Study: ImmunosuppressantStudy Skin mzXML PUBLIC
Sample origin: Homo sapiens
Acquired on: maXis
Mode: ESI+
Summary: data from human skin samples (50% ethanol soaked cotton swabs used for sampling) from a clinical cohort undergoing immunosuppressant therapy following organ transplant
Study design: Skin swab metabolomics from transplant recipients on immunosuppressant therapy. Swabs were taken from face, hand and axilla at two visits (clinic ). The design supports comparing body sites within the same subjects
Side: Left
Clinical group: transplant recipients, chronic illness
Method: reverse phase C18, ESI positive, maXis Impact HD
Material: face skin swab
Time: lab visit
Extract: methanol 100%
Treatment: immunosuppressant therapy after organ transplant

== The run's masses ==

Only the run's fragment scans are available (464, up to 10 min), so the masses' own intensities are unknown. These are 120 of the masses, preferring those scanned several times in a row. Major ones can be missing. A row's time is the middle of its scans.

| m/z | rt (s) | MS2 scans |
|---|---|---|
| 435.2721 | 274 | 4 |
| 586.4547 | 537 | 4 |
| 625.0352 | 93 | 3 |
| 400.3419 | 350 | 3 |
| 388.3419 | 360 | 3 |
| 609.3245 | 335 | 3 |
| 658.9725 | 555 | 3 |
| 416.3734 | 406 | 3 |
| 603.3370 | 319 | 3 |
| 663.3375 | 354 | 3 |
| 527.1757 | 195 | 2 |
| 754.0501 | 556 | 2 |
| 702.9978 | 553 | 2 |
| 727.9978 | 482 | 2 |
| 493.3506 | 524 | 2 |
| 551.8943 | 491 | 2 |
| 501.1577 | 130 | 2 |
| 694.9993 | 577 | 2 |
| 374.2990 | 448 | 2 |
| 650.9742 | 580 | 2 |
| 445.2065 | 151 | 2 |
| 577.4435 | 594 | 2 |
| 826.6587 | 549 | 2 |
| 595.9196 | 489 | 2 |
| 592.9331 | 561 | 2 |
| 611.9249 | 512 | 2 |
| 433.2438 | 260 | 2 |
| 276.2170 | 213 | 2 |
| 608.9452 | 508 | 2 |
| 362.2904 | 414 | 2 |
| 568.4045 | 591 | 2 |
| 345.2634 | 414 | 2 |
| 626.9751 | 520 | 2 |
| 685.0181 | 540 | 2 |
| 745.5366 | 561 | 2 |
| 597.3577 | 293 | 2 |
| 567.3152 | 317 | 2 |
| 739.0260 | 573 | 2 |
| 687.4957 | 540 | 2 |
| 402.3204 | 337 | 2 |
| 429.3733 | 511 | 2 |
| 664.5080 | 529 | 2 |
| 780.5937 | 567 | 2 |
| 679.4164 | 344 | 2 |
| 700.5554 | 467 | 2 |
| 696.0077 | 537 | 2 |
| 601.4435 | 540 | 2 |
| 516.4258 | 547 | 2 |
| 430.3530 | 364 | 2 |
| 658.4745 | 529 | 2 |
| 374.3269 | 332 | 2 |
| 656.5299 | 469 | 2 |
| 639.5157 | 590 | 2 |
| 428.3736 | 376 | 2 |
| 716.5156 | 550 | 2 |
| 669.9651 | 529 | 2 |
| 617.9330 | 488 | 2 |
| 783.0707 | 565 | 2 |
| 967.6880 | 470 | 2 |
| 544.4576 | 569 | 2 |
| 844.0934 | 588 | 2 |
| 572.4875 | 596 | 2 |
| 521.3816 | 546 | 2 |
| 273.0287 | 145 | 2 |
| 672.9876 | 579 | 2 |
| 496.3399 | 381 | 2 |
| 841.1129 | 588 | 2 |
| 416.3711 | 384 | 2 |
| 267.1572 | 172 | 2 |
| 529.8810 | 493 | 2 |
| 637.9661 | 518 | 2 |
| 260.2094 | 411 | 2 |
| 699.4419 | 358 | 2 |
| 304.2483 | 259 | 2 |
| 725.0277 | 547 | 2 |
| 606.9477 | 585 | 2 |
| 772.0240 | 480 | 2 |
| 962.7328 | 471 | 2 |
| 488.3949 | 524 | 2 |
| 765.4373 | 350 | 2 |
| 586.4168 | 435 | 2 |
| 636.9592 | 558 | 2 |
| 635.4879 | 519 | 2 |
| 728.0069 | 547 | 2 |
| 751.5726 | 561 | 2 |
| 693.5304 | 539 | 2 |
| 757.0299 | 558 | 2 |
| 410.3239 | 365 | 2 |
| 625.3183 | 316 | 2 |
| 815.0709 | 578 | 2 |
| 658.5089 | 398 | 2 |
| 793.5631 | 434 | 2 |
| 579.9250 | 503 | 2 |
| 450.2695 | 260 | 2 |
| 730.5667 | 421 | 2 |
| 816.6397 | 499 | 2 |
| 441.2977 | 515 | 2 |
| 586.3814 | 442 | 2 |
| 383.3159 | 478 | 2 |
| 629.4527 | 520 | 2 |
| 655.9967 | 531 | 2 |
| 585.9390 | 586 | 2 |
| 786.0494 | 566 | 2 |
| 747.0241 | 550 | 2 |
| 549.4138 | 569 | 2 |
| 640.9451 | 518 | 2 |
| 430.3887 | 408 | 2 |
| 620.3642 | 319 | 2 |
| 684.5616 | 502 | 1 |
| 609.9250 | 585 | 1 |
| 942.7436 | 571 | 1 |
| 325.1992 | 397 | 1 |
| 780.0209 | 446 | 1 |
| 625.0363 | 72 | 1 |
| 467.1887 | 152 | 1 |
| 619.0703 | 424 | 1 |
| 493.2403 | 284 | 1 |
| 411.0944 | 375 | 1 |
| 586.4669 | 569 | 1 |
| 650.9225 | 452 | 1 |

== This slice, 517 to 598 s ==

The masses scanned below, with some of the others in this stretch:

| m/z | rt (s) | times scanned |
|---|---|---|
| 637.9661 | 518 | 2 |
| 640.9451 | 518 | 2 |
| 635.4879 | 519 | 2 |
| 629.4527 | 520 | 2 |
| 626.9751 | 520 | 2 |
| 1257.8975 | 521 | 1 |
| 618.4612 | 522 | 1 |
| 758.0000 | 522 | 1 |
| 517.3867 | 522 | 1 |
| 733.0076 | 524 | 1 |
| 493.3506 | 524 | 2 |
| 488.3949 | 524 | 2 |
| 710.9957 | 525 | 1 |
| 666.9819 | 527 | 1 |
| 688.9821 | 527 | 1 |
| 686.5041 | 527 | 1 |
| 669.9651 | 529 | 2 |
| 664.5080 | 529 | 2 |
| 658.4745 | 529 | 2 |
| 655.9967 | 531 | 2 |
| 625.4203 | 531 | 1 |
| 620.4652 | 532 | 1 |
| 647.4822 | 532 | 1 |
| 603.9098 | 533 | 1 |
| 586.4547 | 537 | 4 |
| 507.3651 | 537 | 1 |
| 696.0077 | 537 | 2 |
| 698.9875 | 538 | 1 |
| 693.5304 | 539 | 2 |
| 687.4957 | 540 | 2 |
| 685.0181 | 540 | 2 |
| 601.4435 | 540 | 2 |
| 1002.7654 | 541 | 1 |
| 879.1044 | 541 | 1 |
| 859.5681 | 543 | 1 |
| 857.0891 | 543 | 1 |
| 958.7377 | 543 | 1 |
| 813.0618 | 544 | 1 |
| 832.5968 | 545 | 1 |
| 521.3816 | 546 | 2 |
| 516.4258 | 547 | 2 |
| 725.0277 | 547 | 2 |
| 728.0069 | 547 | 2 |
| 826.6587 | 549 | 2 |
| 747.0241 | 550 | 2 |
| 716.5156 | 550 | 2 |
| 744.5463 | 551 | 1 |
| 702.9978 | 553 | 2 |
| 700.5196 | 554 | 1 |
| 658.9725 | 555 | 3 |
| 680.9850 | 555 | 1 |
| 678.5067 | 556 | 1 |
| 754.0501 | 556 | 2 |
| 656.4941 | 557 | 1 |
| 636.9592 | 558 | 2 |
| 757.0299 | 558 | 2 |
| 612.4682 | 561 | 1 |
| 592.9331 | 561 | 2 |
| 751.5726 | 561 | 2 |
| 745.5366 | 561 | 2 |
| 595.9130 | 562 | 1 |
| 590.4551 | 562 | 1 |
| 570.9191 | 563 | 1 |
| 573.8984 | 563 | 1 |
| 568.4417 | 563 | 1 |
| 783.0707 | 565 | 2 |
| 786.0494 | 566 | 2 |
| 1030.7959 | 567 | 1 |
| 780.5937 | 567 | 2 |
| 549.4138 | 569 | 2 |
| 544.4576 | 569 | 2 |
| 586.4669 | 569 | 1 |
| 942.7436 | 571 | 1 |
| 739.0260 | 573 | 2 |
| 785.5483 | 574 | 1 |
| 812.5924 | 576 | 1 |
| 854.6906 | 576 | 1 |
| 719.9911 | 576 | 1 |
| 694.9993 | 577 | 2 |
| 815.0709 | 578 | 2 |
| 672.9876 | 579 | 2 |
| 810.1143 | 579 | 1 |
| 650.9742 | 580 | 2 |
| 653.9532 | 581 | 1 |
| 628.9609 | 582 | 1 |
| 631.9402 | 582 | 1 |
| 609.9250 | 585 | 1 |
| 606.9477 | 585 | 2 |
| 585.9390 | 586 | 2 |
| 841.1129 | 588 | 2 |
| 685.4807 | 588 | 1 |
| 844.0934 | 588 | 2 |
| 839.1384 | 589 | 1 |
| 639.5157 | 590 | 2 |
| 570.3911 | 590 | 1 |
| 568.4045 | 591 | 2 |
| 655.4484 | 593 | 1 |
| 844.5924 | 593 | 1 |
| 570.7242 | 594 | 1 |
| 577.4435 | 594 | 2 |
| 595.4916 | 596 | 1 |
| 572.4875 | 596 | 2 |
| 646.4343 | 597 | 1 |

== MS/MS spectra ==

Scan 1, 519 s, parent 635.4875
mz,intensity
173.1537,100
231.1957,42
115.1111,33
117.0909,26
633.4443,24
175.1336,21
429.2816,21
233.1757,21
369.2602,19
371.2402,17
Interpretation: Ion formula probably C38H67O7+. A better scan would help confirm this. (p = 0.84).
Fragment ions: m/z 233.1757 C12H25O4+; m/z 231.1957 C13H27O3+; m/z 175.1336 C9H19O3+; m/z 173.1537 C10H21O2+; m/z 117.0909 C6H13O2+; m/z 115.1111 C7H15O+

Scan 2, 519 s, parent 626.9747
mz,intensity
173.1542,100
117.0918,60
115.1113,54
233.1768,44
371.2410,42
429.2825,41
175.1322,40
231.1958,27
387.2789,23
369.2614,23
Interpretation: Low-mass fragments fit 173.1542 C10H21O2+, 117.0918 C6H13O2+. Formula: undetermined. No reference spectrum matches.

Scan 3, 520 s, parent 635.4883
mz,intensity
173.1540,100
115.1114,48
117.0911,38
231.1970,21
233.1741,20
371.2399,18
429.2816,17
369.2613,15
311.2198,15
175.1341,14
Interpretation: Ion formula probably C38H67O7+. A better scan would help confirm this. (p = 0.85).
Fragment ions: m/z 369.2613 C21H37O5+; m/z 311.2198 C18H31O4+; m/z 233.1741 C12H25O4+; m/z 231.1970 C13H27O3+; m/z 173.1540 C10H21O2+; m/z 117.0911 C6H13O2+; m/z 115.1114 C7H15O+

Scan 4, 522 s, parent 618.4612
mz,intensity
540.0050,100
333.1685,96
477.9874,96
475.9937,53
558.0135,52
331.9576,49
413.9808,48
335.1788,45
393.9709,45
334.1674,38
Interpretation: Formula: undetermined. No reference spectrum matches.

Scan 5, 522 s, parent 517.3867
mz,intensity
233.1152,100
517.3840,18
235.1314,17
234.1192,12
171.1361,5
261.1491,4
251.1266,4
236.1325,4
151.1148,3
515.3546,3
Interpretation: Likely formula C30H54O5 ([M+Na]+, ion C30H54NaO5+). This ion alone may not settle the call. (p = 0.72).
Fragment ions: m/z 517.3840 C30H54NaO5+ precursor; m/z 261.1491 C16H21O3+; m/z 235.1314 C12H20NaO3+; m/z 233.1152 C12H18NaO3+

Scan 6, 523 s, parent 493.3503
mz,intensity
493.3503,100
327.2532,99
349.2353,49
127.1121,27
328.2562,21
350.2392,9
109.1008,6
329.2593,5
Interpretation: Ion formula probably C27H50NaO6+.
Fragment ions: m/z 493.3503 C27H50NaO6+ precursor; m/z 349.2353 C19H34NaO4+ loss of C8H16O2; m/z 327.2532 C19H35O4+ loss of C8H15NaO2; m/z 127.1121 C8H15O+; m/z 109.1008 C8H13+

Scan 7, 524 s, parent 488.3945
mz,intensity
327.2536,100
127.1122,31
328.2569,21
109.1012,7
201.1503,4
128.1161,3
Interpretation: Ion formula probably C27H54NO6+.
Fragment ions: m/z 327.2536 C19H35O4+ loss of C8H19NO2; m/z 127.1122 C8H15O+; m/z 109.1012 C8H13+

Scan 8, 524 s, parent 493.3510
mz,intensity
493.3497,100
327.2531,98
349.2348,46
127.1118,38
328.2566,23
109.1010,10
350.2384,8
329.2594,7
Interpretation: Ion formula probably C27H50NaO6+.
Fragment ions: m/z 493.3497 C27H50NaO6+ precursor; m/z 349.2348 C19H34NaO4+ loss of C8H16O2; m/z 327.2531 C19H35O4+ loss of C8H15NaO2; m/z 127.1118 C8H15O+; m/z 109.1010 C8H13+

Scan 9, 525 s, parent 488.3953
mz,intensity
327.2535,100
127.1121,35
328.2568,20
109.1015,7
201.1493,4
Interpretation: Ion formula probably C27H54NO6+.
Fragment ions: m/z 327.2535 C19H35O4+ loss of C8H19NO2; m/z 127.1121 C8H15O+; m/z 109.1015 C8H13+

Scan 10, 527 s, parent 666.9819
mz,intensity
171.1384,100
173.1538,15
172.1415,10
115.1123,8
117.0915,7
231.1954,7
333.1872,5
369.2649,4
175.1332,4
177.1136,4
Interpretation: Low-mass fragments fit 117.0915 C6H13O2+, 115.1123 C7H15O+. Formula: undetermined. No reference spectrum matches.

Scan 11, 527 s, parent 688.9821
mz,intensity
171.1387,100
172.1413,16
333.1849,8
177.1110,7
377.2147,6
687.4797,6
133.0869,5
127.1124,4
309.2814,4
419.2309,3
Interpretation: Low-mass fragments fit 171.1387 C10H19O2+. Formula: undetermined. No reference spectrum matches.

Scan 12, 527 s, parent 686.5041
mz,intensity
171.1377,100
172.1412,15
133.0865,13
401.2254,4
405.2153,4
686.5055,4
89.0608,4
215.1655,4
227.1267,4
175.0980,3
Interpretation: Ion formula probably C34H72NO12+. (p = 0.57).
Fragment ions: m/z 686.5055 C34H72NO12+ precursor; m/z 171.1377 C10H19O2+

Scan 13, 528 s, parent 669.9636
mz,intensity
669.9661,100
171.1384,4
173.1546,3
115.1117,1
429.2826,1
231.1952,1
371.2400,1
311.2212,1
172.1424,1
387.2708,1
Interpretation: Low-mass fragments fit 173.1546 C10H21O2+, 171.1384 C10H19O2+. Formula: undetermined. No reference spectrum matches.

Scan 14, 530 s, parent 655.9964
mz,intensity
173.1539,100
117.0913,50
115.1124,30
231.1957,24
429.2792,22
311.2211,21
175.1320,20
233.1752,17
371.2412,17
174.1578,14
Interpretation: Low-mass fragments fit 117.0913 C6H13O2+, 115.1124 C7H15O+. Formula: undetermined. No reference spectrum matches.

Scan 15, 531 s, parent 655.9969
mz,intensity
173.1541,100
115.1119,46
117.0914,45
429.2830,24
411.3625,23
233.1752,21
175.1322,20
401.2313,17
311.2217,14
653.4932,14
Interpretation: Low-mass fragments fit 173.1541 C10H21O2+, 117.0914 C6H13O2+. Formula: undetermined. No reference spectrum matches.

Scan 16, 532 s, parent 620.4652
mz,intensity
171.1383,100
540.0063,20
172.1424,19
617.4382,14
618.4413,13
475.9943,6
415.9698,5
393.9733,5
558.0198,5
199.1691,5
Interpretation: Ion formula probably C33H67NO7P+. (p = 0.53).
Fragment ions: m/z 199.1691 C12H23O2+; m/z 171.1383 C10H19O2+

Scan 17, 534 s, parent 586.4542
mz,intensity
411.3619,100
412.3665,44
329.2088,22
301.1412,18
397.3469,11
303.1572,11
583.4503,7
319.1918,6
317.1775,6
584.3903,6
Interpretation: Ion formula probably C37H61O5+. The selected precursor is its M+1 isotope peak. (p = 0.66)

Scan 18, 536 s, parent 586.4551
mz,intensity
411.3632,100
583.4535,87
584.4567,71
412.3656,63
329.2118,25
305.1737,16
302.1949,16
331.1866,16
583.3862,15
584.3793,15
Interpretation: Ion formula probably C37H61O5+. The selected precursor is its M+1 isotope peak.

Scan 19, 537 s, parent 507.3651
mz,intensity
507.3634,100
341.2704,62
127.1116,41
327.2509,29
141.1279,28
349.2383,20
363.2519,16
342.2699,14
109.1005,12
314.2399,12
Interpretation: Ion formula probably C28H52NaO6+.
Fragment ions: m/z 507.3634 C28H52NaO6+ precursor; m/z 363.2519 C20H36NaO4+ loss of C8H16O2; m/z 341.2704 C20H37O4+ loss of C8H15NaO2; m/z 327.2509 C17H36NaO4+ loss of C11H16O2; m/z 141.1279 C9H17O+; m/z 127.1116 C8H15O+; m/z 109.1005 C8H13+

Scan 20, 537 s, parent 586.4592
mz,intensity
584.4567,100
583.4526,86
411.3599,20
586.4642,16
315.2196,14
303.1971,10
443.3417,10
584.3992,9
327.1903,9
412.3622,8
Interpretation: Ion formula probably C40H60NO2+. A better scan would help confirm this. Some main peaks are unassigned, so the spectrum may be mixed.

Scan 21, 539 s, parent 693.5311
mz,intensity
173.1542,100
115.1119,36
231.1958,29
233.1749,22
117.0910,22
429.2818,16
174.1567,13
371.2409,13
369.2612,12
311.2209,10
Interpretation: Formula candidates: C41H73O8+, score 0.70. The first would be C41H72O8 as [M+H]+. Under C41H73O8+: fragments: 371.2409 C20H35O6+, 311.2209 C18H31O4+, 233.1749 C12H25O4+, 231.1958 C13H27O3+, 173.1542 C10H21O2+, 117.0910 C6H13O2+, 115.1119 C7H15O+. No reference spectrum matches.

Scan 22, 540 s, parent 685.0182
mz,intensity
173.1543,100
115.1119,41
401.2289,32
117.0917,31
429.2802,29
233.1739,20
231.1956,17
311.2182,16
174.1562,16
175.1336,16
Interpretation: Low-mass fragments fit 173.1543 C10H21O2+, 117.0917 C6H13O2+. Formula: undetermined. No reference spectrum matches.

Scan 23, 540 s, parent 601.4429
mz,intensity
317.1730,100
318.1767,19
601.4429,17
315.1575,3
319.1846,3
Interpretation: Ion formula probably C37H61O6+. A better scan would help confirm this. (p = 0.75).
Fragment ions: m/z 601.4429 C37H61O6+ precursor; m/z 317.1730 C19H25O4+

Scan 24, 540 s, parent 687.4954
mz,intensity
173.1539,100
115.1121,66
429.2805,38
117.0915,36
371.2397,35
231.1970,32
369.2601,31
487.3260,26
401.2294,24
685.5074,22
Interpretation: Low-mass fragments fit 117.0915 C6H13O2+, 115.1121 C7H15O+. Formula: undetermined. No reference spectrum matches.

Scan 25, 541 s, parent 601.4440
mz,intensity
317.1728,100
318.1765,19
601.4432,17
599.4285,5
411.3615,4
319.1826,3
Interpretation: Ion formula probably C37H61O6+. A better scan would help confirm this.

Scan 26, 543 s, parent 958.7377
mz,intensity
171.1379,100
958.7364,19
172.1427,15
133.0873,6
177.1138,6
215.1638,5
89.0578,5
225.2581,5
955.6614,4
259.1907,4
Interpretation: Ion formula probably C50H102NO15+. The selected precursor is its M+2 isotope peak. (p = 0.50)

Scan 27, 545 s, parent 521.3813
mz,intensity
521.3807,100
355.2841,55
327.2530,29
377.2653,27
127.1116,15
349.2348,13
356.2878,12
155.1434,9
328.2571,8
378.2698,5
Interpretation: Ion formula probably C29H54NaO6+.
Fragment ions: m/z 521.3807 C29H54NaO6+ precursor; m/z 377.2653 C21H38NaO4+ loss of C8H16O2; m/z 349.2348 C19H34NaO4+ loss of C10H20O2; m/z 327.2530 C19H35O4+ loss of C10H19NaO2; m/z 155.1434 C10H19O+; m/z 127.1116 C8H15O+

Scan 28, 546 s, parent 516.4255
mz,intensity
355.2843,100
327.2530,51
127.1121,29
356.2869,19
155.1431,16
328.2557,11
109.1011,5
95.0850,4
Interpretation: Likely formula C29H54O6 ([M+NH4]+, ion C29H58NO6+). (p = 1.00). Likely class: Glycerolipids.
Fragment ions: m/z 355.2843 C21H39O4+ loss of C8H19NO2; m/z 327.2530 C19H35O4+ loss of C10H23NO2; m/z 155.1431 C10H19O+; m/z 127.1121 C8H15O+; m/z 109.1011 C8H13+

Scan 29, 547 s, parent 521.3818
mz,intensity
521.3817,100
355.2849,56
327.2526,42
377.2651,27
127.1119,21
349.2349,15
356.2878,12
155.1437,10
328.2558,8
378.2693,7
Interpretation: Appears at about the same time as scan 28, and the two masses fit one molecule, C29H54O6, as [M+NH4]+ there and [M+Na]+ here. That would make the ion C29H54NaO6+.
Fragment ions: m/z 521.3817 C29H54NaO6+ precursor; m/z 377.2651 C21H38NaO4+ loss of C8H16O2; m/z 355.2849 C21H39O4+ loss of C8H15NaO2; m/z 349.2349 C19H34NaO4+ loss of C10H20O2; m/z 155.1437 C10H19O+; m/z 127.1119 C8H15O+

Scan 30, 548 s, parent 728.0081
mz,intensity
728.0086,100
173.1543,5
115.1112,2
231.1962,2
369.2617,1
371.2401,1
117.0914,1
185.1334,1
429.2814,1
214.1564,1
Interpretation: Low-mass fragments fit 173.1543 C10H21O2+, 117.0914 C6H13O2+. Formula: undetermined. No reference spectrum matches.

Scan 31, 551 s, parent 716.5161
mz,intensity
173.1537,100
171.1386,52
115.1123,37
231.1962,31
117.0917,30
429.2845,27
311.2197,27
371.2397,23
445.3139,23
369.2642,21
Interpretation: Low-mass fragments fit 171.1386 C10H19O2+, 117.0917 C6H13O2+, 115.1123 C7H15O+. Formula: undetermined. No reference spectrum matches.

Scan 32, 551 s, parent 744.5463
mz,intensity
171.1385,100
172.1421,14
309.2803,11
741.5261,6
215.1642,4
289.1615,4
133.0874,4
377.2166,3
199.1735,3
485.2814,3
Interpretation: Tentatively CCCCCCCOCCOCCOCCOCCOCCOCCOCCOCCOCCOCCOCCOC(=O)CCCCCCC or a related isomer (C37H74O13, [M+NH4]+). (p = 0.52). Likely class: Fatty Acyls.
Fragment ions: m/z 309.2803 C20H37O2+; m/z 171.1385 C10H19O2+
Chance of each structure for C37H74O13 [M+NH4]+: CCCCCCCOCCOCCOCCOCCOCCOCCOCCOCCOCCOCCOCCOC(=O)CCCCCCC (28%); CCCCCCCOCCOCCOCCOCCOCCOCCOCCOCCOCCOCCOCCOC(=O)C(CC)CCCC (8%); not listed (64%)

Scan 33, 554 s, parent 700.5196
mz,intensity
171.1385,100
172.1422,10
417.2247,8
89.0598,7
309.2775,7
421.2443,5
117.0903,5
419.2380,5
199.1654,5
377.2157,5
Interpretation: Low-mass fragments fit 171.1385 C10H19O2+, 89.0598 C4H9O2+. Formula: undetermined. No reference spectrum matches.

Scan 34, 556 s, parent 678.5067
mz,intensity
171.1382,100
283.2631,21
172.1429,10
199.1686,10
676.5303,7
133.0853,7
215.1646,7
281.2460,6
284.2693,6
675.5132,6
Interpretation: Ion formula probably C36H73NO8P+. (p = 0.60).
Fragment ions: m/z 283.2631 C18H35O2+; m/z 281.2460 C18H33O2+; m/z 215.1646 C12H23O3+; m/z 199.1686 C12H23O2+; m/z 171.1382 C10H19O2+

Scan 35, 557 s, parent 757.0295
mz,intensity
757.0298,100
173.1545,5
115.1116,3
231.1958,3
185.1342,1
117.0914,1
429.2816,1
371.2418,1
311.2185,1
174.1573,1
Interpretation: Low-mass fragments fit 173.1545 C10H21O2+, 117.0914 C6H13O2+. Formula: undetermined. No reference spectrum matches.

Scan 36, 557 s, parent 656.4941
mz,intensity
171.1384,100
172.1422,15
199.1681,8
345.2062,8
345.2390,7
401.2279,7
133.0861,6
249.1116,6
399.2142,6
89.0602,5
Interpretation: Tentatively CCCCCCCOCCOCCOCCOCCOCCOCCOCCOCCOCCOC(=O)CCCCCCC or a related isomer (C33H66O11, [M+NH4]+). (p = 0.52). Likely class: Fatty Acyls.
Fragment ions: m/z 345.2062 C21H29O4+; m/z 249.1116 C14H17O4+; m/z 199.1681 C12H23O2+; m/z 171.1384 C10H19O2+; m/z 89.0602 C4H9O2+
Chance of each structure for C33H66O11 [M+NH4]+: CCCCCCCOCCOCCOCCOCCOCCOCCOCCOCCOCCOC(=O)CCCCCCC (38%); CCCCCCCOCCOCCOCCOCCOCCOCCOCCOCCOCCOC(=O)C(CC)CCCC (31%); not listed (31%)

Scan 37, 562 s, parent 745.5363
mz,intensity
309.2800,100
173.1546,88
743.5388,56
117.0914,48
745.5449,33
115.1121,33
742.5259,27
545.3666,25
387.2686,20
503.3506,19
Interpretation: Low-mass fragments fit 173.1546 C10H21O2+, 117.0914 C6H13O2+, 115.1121 C7H15O+. Formula: undetermined. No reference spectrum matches.

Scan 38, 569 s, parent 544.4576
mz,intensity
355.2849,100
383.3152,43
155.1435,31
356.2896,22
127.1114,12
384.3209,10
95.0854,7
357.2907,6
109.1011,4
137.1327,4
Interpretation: Likely formula C31H58O6 ([M+NH4]+, ion C31H62NO6+). (p = 0.99). Likely class: Glycerolipids.
Fragment ions: m/z 383.3152 C23H43O4+ loss of C8H19NO2; m/z 355.2849 C21H39O4+ loss of C10H23NO2; m/z 155.1435 C10H19O+; m/z 137.1327 C10H17+; m/z 127.1114 C8H15O+; m/z 109.1011 C8H13+; m/z 95.0854 C7H11+

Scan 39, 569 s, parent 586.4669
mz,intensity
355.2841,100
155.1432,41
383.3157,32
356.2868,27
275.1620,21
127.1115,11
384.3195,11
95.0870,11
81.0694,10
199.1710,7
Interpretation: Ion formula probably C33H64NO7+. A better scan would help confirm this. (p = 0.78).
Fragment ions: m/z 383.3157 C23H43O4+; m/z 355.2841 C21H39O4+; m/z 155.1432 C10H19O+; m/z 127.1115 C8H15O+; m/z 81.0694 C6H9+

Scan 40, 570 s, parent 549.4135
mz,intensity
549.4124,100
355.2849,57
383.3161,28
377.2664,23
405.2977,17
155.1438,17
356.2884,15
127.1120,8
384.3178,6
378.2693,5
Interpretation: Elutes with scan 38, and the two masses fit one molecule, C31H58O6, as [M+NH4]+ there and [M+Na]+ here. So this ion is probably C31H58NaO6+.
Fragment ions: m/z 549.4124 C31H58NaO6+ precursor; m/z 405.2977 C23H42NaO4+ loss of C8H16O2; m/z 383.3161 C23H43O4+ loss of C8H15NaO2; m/z 377.2664 C21H38NaO4+ loss of C10H20O2; m/z 355.2849 C21H39O4+ loss of C10H19NaO2; m/z 155.1438 C10H19O+; m/z 127.1120 C8H15O+

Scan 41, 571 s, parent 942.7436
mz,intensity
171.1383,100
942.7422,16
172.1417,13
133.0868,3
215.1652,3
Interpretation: Ion formula probably C50H104NO14+. (p = 0.68).
Fragment ions: m/z 942.7422 C50H104NO14+ precursor; m/z 171.1383 C10H19O2+

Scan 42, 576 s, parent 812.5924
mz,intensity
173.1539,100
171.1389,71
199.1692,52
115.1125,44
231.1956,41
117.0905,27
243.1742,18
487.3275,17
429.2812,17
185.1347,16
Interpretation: Low-mass fragments fit 171.1389 C10H19O2+, 115.1125 C7H15O+. Formula: undetermined. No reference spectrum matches.

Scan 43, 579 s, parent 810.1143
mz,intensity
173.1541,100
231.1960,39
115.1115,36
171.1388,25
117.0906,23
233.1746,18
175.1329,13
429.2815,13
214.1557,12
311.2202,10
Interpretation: Low-mass fragments fit 173.1541 C10H21O2+, 171.1388 C10H19O2+. Formula: undetermined. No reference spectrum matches.

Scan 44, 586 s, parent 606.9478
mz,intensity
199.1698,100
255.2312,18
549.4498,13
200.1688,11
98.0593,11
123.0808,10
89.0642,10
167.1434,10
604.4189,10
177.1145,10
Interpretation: Low-mass fragments fit 167.1434 C11H19O+, 123.0808 C8H11O+. Formula: undetermined. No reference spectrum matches.

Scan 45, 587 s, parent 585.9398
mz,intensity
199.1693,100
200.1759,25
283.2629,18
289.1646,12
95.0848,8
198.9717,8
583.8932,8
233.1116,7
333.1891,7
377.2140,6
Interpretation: Low-mass fragments fit 95.0848 C7H11+. Formula: undetermined. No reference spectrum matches.

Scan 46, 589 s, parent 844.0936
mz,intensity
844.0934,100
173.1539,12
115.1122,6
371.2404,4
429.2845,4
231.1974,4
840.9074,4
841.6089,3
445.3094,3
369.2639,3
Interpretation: Low-mass fragments fit 115.1122 C7H15O+. Formula: undetermined. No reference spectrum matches.

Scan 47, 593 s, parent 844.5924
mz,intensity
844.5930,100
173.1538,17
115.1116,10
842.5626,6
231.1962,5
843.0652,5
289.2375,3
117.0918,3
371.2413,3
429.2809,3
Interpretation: Low-mass fragments fit 117.0918 C6H13O2+. Formula: undetermined. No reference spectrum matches.

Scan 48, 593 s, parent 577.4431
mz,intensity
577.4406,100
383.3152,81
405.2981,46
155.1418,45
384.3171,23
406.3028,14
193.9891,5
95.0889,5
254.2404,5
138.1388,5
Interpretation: Ion formula probably C33H62NaO6+.
Fragment ions: m/z 577.4406 C33H62NaO6+ precursor; m/z 405.2981 C23H42NaO4+ loss of C10H20O2

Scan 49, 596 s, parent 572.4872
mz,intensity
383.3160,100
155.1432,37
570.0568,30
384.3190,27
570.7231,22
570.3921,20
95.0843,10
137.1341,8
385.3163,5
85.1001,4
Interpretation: Lipid: TG 30:0 (C33H62O6, [M+NH4]+).
Fragment ions: m/z 383.3160 C23H43O4+ loss of C10H23NO2; m/z 155.1432 C10H19O+

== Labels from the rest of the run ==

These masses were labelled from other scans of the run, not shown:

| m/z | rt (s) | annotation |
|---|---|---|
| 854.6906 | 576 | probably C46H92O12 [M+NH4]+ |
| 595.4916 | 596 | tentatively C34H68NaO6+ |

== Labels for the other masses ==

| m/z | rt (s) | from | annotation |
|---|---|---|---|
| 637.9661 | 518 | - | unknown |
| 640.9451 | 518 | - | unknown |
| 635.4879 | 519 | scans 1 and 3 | tentatively C38H67O7+ |
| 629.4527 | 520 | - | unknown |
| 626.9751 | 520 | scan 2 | unknown |
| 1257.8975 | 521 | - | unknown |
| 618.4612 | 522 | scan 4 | unknown |
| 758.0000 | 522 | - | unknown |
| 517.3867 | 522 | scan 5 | probably C30H54O5 [M+Na]+ |
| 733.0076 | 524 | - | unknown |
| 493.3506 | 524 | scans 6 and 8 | tentatively C27H50NaO6+ |
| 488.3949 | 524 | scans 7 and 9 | tentatively C27H54NO6+ |
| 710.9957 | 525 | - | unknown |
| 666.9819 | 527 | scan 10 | unknown |
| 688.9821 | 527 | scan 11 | unknown |
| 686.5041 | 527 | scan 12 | tentatively C34H72NO12+ |
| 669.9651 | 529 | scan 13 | unknown |
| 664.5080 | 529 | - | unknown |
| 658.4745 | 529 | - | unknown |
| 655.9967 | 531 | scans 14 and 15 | unknown |
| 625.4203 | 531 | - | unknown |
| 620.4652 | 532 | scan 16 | tentatively C33H67NO7P+ |
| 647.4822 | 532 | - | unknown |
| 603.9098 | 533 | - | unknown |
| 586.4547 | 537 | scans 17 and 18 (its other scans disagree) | perhaps an isotope peak of C37H61O5+ |
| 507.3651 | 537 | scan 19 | tentatively C28H52NaO6+ |
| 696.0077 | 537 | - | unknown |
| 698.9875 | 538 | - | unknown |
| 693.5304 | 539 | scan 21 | unknown |
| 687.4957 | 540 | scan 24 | unknown |
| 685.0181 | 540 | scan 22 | unknown |
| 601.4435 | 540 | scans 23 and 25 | tentatively C37H61O6+ |
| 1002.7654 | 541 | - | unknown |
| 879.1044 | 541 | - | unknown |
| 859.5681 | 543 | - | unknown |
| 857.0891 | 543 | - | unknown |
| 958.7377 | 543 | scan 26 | perhaps an isotope peak of C50H102NO15+ |
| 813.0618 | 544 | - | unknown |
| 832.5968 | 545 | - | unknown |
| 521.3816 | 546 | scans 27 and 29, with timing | probably [M+Na]+ of the molecule that gives 516.4258 (C29H54O6) |
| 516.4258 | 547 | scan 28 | probably C29H54O6 [M+NH4]+ |
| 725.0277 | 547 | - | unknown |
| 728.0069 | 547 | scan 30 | unknown |
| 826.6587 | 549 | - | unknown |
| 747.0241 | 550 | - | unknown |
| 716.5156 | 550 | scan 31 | unknown |
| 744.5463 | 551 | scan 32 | tentatively CCCCCCCOCCOCCOCCOCCOCCOCCOCCOCCOCCOCCOCCOC(=O)CCCCCCC or an isomer, C37H74O13 [M+NH4]+, usually a lab contaminant |
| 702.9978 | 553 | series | probably a PEG-type polymer or detergent, in a series 44.026 Da apart in neutral mass |
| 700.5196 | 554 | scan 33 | unknown |
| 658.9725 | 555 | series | probably a PEG-type polymer or detergent, in a series 44.026 Da apart in neutral mass |
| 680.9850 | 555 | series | probably a PEG-type polymer or detergent, in a series 44.026 Da apart in neutral mass |
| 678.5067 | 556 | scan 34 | tentatively C36H73NO8P+ |
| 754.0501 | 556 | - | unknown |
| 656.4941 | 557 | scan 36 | tentatively CCCCCCCOCCOCCOCCOCCOCCOCCOCCOCCOCCOC(=O)CCCCCCC or an isomer, C33H66O11 [M+NH4]+, usually a lab contaminant |
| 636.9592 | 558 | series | probably a PEG-type polymer or detergent, in a series 44.026 Da apart in neutral mass |
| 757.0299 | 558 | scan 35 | unknown |
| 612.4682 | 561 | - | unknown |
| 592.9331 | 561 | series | probably a PEG-type polymer or detergent, in a series 44.026 Da apart in neutral mass |
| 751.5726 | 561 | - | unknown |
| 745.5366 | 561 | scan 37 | unknown |
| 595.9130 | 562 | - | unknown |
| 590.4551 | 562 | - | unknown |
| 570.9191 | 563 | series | probably a PEG-type polymer or detergent, in a series 44.026 Da apart in neutral mass |
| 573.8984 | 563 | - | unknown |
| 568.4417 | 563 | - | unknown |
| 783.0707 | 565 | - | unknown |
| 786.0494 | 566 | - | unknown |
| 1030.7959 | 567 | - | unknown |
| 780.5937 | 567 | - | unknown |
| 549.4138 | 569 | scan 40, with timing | probably [M+Na]+ of the molecule that gives 544.4576 (C31H58O6) |
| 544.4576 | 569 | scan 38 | probably C31H58O6 [M+NH4]+ |
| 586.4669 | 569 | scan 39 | tentatively C33H64NO7+ |
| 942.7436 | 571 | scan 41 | tentatively C50H104NO14+ |
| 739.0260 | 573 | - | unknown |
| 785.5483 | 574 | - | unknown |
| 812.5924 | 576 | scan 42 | unknown |
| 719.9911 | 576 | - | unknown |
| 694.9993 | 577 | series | probably a PEG-type polymer or detergent, in a series 44.026 Da apart in neutral mass |
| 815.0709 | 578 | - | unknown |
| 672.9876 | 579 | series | probably a PEG-type polymer or detergent, in a series 44.026 Da apart in neutral mass |
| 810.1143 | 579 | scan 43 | unknown |
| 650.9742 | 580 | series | probably a PEG-type polymer or detergent, in a series 44.026 Da apart in neutral mass |
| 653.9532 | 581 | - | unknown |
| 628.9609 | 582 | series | probably a PEG-type polymer or detergent, in a series 44.026 Da apart in neutral mass |
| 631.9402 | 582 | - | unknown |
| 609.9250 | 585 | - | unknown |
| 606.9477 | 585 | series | probably a PEG-type polymer or detergent, in a series 44.026 Da apart in neutral mass |
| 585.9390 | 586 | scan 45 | unknown |
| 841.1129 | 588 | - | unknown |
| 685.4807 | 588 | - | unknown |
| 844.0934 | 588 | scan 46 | unknown |
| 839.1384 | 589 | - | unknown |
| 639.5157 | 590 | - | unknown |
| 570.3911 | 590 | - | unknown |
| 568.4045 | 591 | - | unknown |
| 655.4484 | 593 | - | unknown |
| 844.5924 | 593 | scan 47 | unknown |
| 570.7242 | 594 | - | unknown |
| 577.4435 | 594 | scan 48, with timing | probably [M+Na]+ of the molecule that gives 572.4875 (TG 30:0) |
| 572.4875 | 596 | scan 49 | TG 30:0, C33H62O6 [M+NH4]+ |
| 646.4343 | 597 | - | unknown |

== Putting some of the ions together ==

- At 547 s, 2 masses probably come from one molecule, C29H54O6: 516.4258 [M+NH4]+ and 521.3816 [M+Na]+.
- At 569 s, 2 masses probably come from one molecule, C31H58O6: 544.4576 [M+NH4]+ and 549.4138 [M+Na]+.
- At 596 s, 2 masses probably come from one molecule, TG 30:0 (C33H62O6): 572.4875 [M+NH4]+ and 577.4435 [M+Na]+.